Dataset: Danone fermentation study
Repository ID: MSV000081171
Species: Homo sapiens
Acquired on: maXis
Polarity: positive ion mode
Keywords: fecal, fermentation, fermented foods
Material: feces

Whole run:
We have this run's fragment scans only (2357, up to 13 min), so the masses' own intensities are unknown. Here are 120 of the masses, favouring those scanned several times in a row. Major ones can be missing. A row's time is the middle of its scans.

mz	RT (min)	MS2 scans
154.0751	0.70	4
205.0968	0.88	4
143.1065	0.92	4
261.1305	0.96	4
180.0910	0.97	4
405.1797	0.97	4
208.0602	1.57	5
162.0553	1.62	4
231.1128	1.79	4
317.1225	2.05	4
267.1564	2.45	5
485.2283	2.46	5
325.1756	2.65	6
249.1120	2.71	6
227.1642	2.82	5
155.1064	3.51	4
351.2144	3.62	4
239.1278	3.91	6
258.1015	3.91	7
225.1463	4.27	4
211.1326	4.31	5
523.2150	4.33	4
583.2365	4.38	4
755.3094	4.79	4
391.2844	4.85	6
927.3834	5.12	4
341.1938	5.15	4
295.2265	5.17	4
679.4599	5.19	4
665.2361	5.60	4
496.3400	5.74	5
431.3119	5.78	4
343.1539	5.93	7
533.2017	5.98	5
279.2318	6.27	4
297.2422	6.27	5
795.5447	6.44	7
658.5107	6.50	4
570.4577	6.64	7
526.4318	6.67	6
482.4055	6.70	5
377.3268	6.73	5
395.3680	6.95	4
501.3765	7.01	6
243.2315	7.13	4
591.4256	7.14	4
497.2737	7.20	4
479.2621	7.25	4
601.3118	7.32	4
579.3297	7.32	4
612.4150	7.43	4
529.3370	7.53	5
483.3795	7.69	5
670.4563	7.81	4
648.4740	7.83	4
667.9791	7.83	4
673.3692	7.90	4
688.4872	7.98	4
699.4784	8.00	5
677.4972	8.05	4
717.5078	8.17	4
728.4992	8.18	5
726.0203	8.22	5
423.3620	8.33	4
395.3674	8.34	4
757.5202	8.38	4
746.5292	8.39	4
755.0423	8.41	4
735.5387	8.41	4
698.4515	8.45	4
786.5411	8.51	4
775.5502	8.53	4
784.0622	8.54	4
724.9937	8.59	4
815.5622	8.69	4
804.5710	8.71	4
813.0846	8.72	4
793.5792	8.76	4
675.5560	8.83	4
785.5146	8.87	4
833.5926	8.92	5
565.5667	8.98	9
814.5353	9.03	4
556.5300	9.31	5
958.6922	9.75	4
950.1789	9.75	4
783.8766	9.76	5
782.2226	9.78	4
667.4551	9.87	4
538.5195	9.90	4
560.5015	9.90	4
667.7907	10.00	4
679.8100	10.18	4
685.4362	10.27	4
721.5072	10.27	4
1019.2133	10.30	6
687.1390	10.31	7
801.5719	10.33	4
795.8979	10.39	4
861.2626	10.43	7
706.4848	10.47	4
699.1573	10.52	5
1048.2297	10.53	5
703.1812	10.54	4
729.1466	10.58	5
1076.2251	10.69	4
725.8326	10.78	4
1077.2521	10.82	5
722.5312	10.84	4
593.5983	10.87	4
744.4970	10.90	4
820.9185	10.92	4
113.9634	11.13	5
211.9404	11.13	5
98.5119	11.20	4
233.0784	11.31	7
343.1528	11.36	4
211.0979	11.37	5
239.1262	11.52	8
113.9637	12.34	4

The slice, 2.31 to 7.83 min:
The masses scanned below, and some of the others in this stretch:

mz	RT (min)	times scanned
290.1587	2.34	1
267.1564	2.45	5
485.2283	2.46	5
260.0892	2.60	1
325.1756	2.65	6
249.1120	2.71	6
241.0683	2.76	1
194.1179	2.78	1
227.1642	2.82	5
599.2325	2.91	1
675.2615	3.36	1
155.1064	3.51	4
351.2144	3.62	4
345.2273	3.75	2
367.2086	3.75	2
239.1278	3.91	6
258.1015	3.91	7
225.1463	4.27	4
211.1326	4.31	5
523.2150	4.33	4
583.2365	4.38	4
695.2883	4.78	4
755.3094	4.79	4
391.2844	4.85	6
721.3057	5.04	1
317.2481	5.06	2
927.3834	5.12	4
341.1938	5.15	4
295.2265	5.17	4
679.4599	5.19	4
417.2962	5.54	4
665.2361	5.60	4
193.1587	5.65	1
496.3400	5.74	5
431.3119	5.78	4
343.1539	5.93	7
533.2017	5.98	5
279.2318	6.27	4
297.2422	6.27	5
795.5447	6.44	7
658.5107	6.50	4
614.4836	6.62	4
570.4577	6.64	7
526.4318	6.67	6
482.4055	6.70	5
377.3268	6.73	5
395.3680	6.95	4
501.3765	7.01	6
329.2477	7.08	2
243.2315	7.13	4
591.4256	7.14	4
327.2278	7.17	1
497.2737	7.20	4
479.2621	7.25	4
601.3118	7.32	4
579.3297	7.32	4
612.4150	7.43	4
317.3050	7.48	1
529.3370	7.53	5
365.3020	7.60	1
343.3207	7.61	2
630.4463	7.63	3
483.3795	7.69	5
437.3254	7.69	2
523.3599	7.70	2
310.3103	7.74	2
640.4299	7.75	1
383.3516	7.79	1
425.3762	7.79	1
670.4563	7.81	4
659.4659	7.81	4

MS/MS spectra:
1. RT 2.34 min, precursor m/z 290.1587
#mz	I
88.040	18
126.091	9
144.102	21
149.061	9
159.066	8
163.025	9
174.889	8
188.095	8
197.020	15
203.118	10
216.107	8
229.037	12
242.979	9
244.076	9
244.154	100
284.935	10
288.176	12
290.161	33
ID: Ion formula C13H24NO6+; adduct and structure open. A better scan would help confirm this. (p = 0.90).
Peak formulas, by exact mass: 88.040: C3H6NO2+ | 126.091: C7H12NO+ | 144.102: C7H14NO2+ | 244.154: C12H22NO4+ loss of CH2O2 | 290.161: precursor

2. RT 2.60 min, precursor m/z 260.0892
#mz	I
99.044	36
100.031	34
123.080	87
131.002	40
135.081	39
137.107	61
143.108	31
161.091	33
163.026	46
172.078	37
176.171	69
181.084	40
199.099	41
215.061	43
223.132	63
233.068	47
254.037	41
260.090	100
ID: Ion formula C12H15NNaO4+; adduct and structure open. This ion alone may not settle the call. Much of the strong signal is not assigned to this ion.

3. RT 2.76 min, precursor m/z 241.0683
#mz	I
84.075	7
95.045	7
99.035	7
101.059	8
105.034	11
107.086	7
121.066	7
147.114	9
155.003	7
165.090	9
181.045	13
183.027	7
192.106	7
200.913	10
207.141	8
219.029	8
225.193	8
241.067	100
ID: Ion formula probably C9H14NaO6+.

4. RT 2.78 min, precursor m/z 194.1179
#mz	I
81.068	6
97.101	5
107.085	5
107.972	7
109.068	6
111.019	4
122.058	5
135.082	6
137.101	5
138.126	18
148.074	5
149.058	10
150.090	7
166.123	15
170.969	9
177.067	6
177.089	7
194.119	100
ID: Ion formula probably C11H16NO2+.

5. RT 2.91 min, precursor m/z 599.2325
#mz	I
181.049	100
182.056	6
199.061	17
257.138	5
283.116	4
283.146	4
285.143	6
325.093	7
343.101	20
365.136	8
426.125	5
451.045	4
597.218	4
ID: Ion formula probably C28H39O14+. A better scan would help confirm this. (p = 0.73).
Peak formulas, by exact mass: 181.049: C9H9O4+ | 257.138: C13H21O5+ | 343.101: C15H19O9+
Possible structures for C28H38O14 [M+H]+ (probability): ligraminol B, COc1cc(C2OC(c3cc(OC)c(O)c(OC)c3)C(COC3OC(CO)C(O)C(O)C3O)C2CO)cc(OC)c1O 0.13 | COc1cc(C2OC(c3cc(OC)c(OC4OC(CO)C(O)C(O)C4O)c(OC)c3)C(CO)C2CO)cc(OC)c1O 0.07 | none of these 0.80

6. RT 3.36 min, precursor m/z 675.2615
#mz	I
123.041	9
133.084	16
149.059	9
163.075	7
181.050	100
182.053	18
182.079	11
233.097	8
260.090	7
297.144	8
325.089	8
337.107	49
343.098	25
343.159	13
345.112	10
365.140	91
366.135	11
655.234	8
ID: Ion formula probably C32H44NaO14+. (p = 0.81).
Peak formulas, by exact mass: 123.041: C5H8NaO2+ | 149.059: C9H9O2+ | 163.075: C10H11O2+ | 181.050: C9H9O4+ | 325.089: C13H18NaO8+ | 337.107: C20H17O5+ | 343.098: C13H20NaO9+ | 343.159: C13H27O10+ | 345.112: C22H17O4+ | 365.140: C13H26NaO10+

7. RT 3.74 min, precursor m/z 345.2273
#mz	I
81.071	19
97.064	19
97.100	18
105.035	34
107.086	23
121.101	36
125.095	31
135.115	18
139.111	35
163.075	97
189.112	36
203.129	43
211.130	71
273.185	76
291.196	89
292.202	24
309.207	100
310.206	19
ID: Ion formula probably C18H33O6+. A better scan would help confirm this.

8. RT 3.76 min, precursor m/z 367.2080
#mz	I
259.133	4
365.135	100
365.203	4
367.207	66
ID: Ion formula probably C18H32NaO6+. This ion alone may not settle the call.

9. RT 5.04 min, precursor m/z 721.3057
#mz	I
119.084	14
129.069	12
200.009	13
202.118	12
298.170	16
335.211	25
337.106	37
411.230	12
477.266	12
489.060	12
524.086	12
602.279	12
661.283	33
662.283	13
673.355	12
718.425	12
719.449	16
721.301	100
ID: Losses from the precursor: C2H4O2 to 661.283. Low-mass fragments fit 129.069 C10H9+.

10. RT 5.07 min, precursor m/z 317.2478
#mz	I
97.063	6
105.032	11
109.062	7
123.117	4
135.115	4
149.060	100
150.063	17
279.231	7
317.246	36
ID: Ion formula probably C21H33O2+. (p = 0.58).
Peak formulas, by exact mass: 123.117: C9H15+ | 149.060: C9H9O2+ | 279.231: C18H31O2+ loss of C3H2 | 317.246: precursor

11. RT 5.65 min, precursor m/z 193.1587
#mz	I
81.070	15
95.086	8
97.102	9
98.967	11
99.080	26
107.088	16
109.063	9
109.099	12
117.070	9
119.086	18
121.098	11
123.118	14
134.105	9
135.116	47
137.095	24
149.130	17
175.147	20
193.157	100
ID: Losses from the precursor: H2O to 175.147. Low-mass fragments fit 119.086 C9H11+, 81.070 C6H9+.

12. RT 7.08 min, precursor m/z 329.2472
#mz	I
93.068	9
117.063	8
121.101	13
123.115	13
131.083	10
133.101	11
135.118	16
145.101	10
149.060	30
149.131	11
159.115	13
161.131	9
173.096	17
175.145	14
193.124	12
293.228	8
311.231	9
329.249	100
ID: Low-mass fragments fit 145.101 C11H13+, 133.101 C10H13+, 121.101 C9H13+.

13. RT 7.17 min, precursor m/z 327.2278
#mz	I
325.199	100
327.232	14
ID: Ion formula C20H32NaO2+; adduct and structure open. This ion alone may not settle the call. Much of the strong signal is not assigned to this ion.

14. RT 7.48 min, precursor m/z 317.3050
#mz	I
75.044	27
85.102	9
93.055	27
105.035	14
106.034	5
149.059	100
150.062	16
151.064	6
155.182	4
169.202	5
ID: Ion formula probably C19H41O3+. This spectrum alone may not be enough to confirm it.

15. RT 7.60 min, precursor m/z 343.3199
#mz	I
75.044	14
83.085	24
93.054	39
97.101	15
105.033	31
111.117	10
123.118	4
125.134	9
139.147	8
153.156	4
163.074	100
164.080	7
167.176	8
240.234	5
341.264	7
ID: Ion formula C21H43O3+; adduct and structure open. A better scan would help confirm this.

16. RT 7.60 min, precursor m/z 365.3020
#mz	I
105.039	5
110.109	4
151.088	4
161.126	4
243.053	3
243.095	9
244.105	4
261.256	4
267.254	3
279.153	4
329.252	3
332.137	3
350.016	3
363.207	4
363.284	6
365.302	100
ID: Ion formula C21H42NaO3+; adduct and structure open. This ion alone may not settle the call.

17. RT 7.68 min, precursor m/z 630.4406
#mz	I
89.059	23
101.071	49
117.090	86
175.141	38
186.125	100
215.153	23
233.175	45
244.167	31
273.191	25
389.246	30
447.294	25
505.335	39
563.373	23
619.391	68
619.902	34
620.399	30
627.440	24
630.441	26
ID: Low-mass fragments fit 101.071 C4H9N2O+, 89.059 C4H9O2+. Often a marker: 89.059 (polyethylene glycol unit); isomers are possible.

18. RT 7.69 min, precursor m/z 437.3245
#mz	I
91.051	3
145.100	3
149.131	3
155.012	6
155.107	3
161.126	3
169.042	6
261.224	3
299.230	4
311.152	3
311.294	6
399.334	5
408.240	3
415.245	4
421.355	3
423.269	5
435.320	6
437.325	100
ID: Ion formula probably C26H45O5+. A better scan would help confirm this.

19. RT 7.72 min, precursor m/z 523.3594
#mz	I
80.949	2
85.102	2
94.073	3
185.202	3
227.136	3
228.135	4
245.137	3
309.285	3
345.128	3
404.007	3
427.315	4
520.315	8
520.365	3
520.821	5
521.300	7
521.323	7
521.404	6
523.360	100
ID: Ion formula probably C28H52NaO7+. A better scan would help confirm this.

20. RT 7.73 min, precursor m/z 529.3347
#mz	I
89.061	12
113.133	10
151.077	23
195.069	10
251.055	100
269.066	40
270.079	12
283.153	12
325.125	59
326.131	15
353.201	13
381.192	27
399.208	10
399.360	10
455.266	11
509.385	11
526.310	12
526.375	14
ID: Not annotated.

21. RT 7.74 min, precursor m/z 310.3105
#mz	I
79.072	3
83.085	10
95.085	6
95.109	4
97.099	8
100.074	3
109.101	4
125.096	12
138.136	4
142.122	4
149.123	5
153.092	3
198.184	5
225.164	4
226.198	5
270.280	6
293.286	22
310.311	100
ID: Ion formula C20H40NO+; adduct and structure open.

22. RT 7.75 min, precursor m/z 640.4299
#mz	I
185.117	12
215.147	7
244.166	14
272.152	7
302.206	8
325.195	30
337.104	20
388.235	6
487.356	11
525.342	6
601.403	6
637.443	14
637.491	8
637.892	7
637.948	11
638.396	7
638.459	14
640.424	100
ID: No annotation.

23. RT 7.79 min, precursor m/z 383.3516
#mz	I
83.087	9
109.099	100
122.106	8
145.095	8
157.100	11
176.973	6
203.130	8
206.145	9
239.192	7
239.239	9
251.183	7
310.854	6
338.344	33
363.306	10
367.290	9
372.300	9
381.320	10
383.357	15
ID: Ion formula C24H47O3+; adduct and structure open. A better scan would help confirm this. Much of the strong signal is not assigned to this ion.

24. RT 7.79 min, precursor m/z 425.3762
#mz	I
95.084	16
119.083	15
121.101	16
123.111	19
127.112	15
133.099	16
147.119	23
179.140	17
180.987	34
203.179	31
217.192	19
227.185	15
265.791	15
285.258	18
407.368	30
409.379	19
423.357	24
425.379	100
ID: Ion formula C30H49O+; adduct and structure open. A better scan would help confirm this.

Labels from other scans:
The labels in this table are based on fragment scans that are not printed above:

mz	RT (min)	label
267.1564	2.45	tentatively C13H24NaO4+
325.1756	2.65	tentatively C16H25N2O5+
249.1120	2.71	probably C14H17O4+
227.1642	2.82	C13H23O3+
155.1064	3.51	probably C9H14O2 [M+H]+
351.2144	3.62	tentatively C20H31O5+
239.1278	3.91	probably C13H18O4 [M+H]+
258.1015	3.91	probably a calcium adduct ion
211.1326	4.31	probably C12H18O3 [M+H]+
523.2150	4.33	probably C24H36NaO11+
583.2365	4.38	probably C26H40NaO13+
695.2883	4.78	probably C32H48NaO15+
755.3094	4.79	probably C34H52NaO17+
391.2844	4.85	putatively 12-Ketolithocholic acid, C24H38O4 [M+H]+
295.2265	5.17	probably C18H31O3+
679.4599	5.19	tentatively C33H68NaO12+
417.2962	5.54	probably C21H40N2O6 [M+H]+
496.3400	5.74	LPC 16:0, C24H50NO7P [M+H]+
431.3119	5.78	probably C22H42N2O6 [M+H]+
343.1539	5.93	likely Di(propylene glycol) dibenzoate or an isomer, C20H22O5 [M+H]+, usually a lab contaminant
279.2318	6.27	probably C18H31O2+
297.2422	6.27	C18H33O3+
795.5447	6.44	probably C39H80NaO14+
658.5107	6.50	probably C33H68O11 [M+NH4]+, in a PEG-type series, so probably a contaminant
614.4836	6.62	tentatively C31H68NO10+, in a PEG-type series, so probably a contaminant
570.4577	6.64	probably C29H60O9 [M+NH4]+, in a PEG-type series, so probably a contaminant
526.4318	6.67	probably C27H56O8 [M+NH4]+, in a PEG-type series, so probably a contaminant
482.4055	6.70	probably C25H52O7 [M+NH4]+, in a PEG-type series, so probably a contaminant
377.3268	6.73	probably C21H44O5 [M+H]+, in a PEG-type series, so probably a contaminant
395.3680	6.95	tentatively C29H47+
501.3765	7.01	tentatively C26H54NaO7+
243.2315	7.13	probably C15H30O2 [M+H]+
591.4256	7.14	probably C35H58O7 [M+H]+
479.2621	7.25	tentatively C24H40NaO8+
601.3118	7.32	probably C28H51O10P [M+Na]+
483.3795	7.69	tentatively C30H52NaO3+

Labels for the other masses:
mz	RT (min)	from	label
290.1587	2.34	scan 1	probably C13H24NO6+
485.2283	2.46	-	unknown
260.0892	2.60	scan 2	probably C12H15NNaO4+ (the spectrum may be mixed)
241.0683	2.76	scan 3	tentatively C9H14NaO6+
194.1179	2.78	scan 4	tentatively C11H16NO2+
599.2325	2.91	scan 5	tentatively C28H39O14+
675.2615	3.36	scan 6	tentatively C32H44NaO14+
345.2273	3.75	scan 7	tentatively C18H33O6+
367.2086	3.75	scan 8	tentatively C18H32NaO6+
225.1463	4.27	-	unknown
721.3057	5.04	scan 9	unknown
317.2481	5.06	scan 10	tentatively C21H33O2+
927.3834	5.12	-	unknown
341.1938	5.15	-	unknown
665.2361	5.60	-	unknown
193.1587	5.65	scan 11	unknown
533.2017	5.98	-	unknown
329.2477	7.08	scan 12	unknown
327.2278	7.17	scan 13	probably C20H32NaO2+ (the spectrum may be mixed)
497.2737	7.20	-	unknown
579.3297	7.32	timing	probably [M+H]+ of the molecule that gives 601.3118 (C28H51O10P)
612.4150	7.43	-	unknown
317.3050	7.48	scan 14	tentatively C19H41O3+
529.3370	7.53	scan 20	unknown
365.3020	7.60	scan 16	probably C21H42NaO3+
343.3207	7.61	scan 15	probably C21H43O3+
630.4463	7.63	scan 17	unknown
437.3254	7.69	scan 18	tentatively C26H45O5+
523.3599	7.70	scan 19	tentatively C28H52NaO7+
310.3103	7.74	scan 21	probably C20H40NO+
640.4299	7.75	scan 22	unknown
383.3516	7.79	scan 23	probably C24H47O3+ (the spectrum may be mixed)
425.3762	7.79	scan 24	probably C30H49O+
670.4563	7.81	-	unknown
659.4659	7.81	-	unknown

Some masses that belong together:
- At 7.32 min, 2 masses probably come from one molecule, C28H51O10P: 601.3118 [M+Na]+ and 579.3297 [M+H]+.